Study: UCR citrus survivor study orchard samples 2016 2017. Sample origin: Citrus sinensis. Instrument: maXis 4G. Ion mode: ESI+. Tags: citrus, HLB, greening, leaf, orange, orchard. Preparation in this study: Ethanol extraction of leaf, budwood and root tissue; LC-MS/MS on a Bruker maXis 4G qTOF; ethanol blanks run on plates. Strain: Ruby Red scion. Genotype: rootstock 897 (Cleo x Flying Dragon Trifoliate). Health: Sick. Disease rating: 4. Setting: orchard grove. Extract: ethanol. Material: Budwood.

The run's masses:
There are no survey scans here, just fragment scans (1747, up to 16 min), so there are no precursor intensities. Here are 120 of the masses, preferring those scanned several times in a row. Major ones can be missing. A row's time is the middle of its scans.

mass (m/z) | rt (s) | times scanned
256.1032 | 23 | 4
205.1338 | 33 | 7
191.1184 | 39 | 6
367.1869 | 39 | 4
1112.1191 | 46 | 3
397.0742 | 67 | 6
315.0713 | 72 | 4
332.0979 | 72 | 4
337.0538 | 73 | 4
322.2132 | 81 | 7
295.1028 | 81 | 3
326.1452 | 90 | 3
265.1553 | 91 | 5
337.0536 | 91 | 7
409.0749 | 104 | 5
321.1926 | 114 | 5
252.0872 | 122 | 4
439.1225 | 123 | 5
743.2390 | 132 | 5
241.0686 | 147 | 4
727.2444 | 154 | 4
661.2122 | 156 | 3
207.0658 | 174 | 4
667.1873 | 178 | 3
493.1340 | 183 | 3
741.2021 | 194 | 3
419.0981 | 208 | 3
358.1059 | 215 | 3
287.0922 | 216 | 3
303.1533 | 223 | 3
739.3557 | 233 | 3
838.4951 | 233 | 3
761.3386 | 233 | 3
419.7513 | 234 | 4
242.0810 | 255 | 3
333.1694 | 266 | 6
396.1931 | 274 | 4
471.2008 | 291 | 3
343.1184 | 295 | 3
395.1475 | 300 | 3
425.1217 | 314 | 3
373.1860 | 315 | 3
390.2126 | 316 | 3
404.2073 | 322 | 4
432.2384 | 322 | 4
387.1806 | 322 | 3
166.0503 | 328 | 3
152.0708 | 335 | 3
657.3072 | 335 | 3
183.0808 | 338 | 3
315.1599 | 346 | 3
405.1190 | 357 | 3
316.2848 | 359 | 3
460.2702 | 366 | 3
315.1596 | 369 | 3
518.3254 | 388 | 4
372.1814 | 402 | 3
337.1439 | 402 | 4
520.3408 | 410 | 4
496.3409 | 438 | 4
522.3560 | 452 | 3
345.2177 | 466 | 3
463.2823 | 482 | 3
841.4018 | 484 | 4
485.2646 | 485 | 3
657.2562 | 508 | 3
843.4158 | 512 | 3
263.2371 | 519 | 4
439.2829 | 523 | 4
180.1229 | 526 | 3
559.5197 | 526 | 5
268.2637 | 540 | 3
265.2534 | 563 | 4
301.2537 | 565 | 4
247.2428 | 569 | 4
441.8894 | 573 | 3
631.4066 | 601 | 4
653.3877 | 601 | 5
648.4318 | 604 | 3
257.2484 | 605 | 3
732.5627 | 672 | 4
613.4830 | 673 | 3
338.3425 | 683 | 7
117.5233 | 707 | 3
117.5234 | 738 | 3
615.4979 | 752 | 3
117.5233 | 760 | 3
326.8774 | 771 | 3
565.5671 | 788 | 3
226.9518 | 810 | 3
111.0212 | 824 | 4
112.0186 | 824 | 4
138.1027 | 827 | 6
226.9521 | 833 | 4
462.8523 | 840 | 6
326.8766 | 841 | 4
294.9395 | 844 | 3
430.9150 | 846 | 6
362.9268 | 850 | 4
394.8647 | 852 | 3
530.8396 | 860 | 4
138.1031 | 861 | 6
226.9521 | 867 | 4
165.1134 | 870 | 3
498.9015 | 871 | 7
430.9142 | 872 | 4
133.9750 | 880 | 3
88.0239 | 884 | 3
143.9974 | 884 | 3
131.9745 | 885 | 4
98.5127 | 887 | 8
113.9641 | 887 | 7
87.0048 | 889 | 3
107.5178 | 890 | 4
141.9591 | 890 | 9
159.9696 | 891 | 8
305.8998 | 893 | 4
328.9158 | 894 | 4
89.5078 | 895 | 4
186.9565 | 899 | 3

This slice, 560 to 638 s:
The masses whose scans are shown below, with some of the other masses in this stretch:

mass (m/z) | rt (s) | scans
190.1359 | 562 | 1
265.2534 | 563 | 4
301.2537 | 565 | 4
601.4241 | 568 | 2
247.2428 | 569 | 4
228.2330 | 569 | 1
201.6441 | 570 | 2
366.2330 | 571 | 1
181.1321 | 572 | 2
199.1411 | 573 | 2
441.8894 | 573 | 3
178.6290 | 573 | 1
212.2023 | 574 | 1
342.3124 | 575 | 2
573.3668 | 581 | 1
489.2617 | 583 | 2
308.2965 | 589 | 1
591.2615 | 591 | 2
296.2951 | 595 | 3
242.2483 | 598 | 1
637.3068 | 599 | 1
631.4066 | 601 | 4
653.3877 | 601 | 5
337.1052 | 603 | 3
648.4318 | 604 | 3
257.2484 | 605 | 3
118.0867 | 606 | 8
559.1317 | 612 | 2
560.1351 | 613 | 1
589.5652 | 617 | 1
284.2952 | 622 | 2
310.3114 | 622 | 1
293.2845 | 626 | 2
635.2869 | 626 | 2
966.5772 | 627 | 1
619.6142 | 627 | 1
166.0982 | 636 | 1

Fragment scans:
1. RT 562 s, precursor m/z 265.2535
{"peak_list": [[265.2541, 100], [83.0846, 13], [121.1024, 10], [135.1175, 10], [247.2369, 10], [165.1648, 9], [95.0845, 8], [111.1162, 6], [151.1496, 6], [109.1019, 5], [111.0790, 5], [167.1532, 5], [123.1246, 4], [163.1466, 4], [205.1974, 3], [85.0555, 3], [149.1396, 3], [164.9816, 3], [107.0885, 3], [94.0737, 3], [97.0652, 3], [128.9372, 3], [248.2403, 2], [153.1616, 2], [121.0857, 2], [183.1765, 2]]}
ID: Composition C18H33O+; not identified further.

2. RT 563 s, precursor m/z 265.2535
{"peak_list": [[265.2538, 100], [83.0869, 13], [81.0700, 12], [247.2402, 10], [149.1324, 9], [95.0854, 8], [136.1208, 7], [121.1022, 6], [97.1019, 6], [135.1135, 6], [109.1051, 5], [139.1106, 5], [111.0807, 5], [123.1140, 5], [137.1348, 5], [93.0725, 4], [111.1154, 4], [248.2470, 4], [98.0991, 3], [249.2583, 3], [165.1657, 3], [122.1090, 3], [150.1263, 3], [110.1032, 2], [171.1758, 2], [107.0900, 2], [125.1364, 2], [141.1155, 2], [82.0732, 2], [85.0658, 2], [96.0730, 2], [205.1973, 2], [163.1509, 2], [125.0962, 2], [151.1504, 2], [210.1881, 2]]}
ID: Composition C18H33O+; not identified further.

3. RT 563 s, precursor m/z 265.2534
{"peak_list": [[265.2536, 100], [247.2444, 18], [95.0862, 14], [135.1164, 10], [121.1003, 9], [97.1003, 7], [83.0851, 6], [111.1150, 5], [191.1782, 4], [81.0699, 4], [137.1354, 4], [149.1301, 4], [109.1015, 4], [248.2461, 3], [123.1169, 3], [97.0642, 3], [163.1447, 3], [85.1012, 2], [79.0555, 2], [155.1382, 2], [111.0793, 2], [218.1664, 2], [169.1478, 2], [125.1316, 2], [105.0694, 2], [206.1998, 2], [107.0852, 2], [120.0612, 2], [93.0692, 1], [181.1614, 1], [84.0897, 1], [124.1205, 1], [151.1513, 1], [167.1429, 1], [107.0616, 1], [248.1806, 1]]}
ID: Composition C18H33O+; not identified further. This scan alone may not settle the call.

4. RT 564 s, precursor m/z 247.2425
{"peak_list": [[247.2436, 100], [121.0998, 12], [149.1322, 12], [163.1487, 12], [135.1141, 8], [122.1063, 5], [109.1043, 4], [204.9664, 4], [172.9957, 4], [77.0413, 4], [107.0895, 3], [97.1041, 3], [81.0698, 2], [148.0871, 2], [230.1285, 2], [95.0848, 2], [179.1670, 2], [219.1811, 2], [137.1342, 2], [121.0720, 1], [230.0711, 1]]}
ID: Composition C18H31+; not identified further.

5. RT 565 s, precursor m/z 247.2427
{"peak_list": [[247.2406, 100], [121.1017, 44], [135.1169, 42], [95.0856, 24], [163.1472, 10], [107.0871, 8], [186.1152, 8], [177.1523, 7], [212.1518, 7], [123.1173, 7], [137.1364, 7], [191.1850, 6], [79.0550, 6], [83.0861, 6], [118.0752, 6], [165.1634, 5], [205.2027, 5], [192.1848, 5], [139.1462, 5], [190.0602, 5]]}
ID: Ranked ion formulas (unconfirmed): C18H31+, score 0.87. If C18H31+: peaks explained: 165.1634 C12H21+, 135.1169 C10H15+, 123.1173 C9H15+, 121.1017 C9H13+, 95.0856 C7H11+, 83.0861 C6H11+, 79.0550 C6H7+.

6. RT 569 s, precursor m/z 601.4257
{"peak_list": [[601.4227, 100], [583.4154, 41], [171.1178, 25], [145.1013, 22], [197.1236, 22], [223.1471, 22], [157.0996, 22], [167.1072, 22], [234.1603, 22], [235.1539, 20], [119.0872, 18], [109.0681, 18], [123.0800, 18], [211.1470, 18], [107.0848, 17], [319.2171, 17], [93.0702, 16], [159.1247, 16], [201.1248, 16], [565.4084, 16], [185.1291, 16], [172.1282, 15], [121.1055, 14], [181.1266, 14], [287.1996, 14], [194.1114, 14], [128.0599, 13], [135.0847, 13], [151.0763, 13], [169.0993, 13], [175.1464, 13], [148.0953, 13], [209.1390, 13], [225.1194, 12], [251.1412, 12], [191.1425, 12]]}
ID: Neutral losses: H2O to 583.4154. Small ions: 171.1178 C13H15+, 145.1013 C11H13+, 93.0702 C7H9+.

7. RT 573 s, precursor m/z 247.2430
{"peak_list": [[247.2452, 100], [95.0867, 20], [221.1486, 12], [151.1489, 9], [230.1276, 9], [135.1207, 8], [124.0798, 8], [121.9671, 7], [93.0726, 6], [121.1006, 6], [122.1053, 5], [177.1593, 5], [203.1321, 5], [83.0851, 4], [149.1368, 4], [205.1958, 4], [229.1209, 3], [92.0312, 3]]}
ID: Neutral losses: C3H6 to 205.1958. Small ions: 151.1489 C11H19+, 95.0867 C7H11+, 83.0851 C6H11+.

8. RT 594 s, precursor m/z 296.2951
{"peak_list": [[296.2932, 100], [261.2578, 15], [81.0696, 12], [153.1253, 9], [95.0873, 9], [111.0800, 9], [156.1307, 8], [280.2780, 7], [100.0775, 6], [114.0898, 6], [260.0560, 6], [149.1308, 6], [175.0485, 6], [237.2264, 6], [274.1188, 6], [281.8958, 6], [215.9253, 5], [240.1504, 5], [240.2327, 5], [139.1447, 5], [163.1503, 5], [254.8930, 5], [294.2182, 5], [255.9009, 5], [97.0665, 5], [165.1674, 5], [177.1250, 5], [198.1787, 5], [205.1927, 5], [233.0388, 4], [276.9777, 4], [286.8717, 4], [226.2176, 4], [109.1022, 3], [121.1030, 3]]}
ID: Neutral losses: H2O + NH3 to 261.2578, C4H8 to 240.2327. Small ions: 109.1022 C8H13+, 81.0696 C6H9+.

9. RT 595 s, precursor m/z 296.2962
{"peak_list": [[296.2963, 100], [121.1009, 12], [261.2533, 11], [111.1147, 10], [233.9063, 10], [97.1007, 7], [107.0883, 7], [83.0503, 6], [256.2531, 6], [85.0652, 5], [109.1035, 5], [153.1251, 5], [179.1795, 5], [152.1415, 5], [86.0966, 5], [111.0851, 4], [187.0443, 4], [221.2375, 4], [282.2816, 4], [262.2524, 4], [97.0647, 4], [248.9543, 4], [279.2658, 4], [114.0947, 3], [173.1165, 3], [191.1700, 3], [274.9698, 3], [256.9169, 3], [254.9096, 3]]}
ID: Tentative composition C19H38NO+.

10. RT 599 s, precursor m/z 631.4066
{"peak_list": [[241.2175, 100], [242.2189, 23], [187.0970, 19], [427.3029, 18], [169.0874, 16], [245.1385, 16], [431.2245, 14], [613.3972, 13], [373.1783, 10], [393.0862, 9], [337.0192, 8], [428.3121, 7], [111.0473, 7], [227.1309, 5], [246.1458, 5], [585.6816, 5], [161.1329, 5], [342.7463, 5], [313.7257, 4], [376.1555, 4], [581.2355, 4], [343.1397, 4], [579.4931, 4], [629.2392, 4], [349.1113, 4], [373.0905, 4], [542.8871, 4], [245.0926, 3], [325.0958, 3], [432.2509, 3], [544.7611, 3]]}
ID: Likely formula C33H58O11 ([M+H]+, ion C33H59O11+). Another ion of the same compound would help confirm this. Estimated probability 0.84.
Peak formulas, by exact mass:
  161.1329: C12H17+
  169.0874: C9H13O3+
  187.0970: C9H15O4+
  241.2175: C15H29O2+
  245.1385: C12H21O5+
  343.1397: C16H23O8+
  613.3972: C33H57O10+ loss of H2O

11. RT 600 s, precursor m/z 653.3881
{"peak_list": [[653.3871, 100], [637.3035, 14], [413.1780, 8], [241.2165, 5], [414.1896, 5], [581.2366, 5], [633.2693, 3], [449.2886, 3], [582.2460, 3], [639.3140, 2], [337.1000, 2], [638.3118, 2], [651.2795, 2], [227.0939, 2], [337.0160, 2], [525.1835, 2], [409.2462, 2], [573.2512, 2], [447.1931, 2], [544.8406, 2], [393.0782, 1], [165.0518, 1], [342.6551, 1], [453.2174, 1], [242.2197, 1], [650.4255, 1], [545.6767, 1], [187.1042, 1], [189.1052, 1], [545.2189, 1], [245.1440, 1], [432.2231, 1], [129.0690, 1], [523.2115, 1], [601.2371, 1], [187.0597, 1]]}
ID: Appears at about the same time as scan 10, and together they fit one molecule, C33H58O11, as [M+H]+ there and [M+Na]+ here. So this ion is probably C33H58NaO11+.

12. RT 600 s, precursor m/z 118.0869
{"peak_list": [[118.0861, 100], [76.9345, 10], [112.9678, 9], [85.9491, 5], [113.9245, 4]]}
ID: Tentative composition C5H12NO2+.

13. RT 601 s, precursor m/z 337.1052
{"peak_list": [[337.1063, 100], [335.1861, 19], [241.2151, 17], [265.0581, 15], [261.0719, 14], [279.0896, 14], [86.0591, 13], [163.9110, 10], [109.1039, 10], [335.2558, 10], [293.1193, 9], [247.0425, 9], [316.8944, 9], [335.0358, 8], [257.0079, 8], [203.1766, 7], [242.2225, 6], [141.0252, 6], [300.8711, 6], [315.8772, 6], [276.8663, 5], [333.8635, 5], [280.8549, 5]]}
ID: Tentative composition C18H18NaO5+. This scan alone may not settle the call.

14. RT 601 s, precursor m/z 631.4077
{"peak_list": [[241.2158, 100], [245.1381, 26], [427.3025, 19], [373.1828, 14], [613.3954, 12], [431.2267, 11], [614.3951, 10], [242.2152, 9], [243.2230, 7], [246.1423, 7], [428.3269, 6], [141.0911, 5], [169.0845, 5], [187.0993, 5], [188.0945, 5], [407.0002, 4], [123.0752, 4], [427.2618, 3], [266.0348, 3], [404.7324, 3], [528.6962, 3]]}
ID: Likely formula C33H58O11 ([M+H]+, ion C33H59O11+). Another ion of the same compound would help confirm this. Estimated probability 0.83.
Peak formulas, by exact mass:
  141.0911: C8H13O2+
  241.2158: C15H29O2+
  245.1381: C12H21O5+
  431.2267: C21H35O9+
  613.3954: C33H57O10+ loss of H2O

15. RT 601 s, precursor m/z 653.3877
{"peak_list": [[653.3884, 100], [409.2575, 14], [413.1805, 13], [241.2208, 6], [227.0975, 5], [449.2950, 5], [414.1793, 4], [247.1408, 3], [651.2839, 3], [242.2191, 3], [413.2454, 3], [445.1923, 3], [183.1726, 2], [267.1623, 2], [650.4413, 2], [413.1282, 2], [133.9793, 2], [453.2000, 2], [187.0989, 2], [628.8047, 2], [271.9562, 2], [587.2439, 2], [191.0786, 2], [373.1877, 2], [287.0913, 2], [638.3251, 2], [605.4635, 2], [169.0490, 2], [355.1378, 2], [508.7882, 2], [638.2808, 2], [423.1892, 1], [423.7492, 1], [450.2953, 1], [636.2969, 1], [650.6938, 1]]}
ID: Comes out with scan 10, and the two masses fit one molecule, C33H58O11, as [M+H]+ there and [M+Na]+ here. The ion is then C33H58NaO11+.

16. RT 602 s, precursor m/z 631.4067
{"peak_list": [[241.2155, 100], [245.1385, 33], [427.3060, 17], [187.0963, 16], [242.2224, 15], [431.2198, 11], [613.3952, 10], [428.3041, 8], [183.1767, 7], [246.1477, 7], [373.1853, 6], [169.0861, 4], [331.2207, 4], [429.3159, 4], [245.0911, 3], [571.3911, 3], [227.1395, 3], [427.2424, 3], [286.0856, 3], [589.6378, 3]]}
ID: Composition C33H59O11+; not identified further. Another ion of the same compound would help confirm this.

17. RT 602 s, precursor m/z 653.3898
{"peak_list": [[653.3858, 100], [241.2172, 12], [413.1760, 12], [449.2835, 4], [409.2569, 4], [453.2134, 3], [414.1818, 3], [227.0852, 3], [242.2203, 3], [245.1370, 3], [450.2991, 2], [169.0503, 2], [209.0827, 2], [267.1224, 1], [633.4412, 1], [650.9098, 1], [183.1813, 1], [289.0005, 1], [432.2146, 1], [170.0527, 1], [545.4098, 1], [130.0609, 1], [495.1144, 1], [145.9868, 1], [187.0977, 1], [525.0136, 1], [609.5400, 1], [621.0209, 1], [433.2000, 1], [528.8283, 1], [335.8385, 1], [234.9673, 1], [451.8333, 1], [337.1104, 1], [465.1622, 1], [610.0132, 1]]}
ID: Comes out with scan 10, and the two masses fit one molecule, C33H58O11, as [M+H]+ there and [M+Na]+ here. So this ion is probably C33H58NaO11+.
Peak formulas, by exact mass:
  169.0503: C8H9O4+
  187.0977: C9H15O4+
  209.0827: C11H13O4+
  241.2172: C15H29O2+
  245.1370: C10H22NaO5+
  337.1104: C11H22NaO10+
  409.2569: C21H38NaO6+
  453.2134: C21H34NaO9+
  545.4098: C30H57O8+
  653.3858: C33H58NaO11+ (precursor)

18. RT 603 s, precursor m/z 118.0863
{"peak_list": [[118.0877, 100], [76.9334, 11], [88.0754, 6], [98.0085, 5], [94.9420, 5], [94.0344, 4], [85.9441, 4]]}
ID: Tentative composition C5H12NO2+.

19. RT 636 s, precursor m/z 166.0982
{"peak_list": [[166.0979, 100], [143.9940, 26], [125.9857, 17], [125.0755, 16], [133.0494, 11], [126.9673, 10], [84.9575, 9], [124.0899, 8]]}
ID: Tentative composition C8H12N3O+. This spectrum alone may not be enough to confirm it.

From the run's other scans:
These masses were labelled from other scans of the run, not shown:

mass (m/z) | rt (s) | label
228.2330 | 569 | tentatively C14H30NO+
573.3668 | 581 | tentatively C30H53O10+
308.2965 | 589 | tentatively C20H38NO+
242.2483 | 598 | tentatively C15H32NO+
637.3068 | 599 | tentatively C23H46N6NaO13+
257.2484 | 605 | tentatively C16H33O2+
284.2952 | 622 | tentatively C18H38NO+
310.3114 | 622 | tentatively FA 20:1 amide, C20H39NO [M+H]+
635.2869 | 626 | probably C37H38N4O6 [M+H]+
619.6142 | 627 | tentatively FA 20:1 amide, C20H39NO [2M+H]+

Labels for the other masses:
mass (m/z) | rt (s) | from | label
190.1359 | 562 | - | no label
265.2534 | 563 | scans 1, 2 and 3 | probably C18H33O+
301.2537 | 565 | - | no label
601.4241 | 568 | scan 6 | no label
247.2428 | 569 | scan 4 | probably C18H31+
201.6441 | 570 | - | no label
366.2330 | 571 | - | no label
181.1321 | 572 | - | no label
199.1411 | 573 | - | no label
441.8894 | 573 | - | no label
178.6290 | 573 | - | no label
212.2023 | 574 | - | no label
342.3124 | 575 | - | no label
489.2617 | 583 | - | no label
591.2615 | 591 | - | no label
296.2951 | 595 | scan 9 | tentatively C19H38NO+
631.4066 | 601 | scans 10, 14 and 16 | probably C33H58O11 [M+H]+
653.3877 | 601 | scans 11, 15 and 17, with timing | probably [M+Na]+ of the molecule that gives 631.4066 (C33H58O11)
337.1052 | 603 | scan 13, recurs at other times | tentatively C18H18NaO5+ (perhaps background, or a peak's tail)
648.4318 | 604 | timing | probably [M+NH4]+ of the molecule that gives 631.4066 (C33H58O11)
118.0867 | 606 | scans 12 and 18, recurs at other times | tentatively C5H12NO2+ (perhaps background, or a peak's tail)
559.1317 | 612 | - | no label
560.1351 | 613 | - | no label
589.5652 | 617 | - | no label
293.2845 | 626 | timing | probably [M+H-NH3]+ of the molecule that gives 310.3114 (tentatively FA 20:1 amide)
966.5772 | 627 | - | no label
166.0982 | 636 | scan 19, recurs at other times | tentatively C8H12N3O+ (perhaps background, or a peak's tail)

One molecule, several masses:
- At 601 s, 3 masses probably come from one molecule, C33H58O11: 631.4066 [M+H]+, 653.3877 [M+Na]+ and 648.4318 [M+NH4]+.
- At 622 s, 2 masses probably come from one molecule, tentatively FA 20:1 amide (C20H39NO): 310.3114 [M+H]+ and 293.2845 [M+H-NH3]+.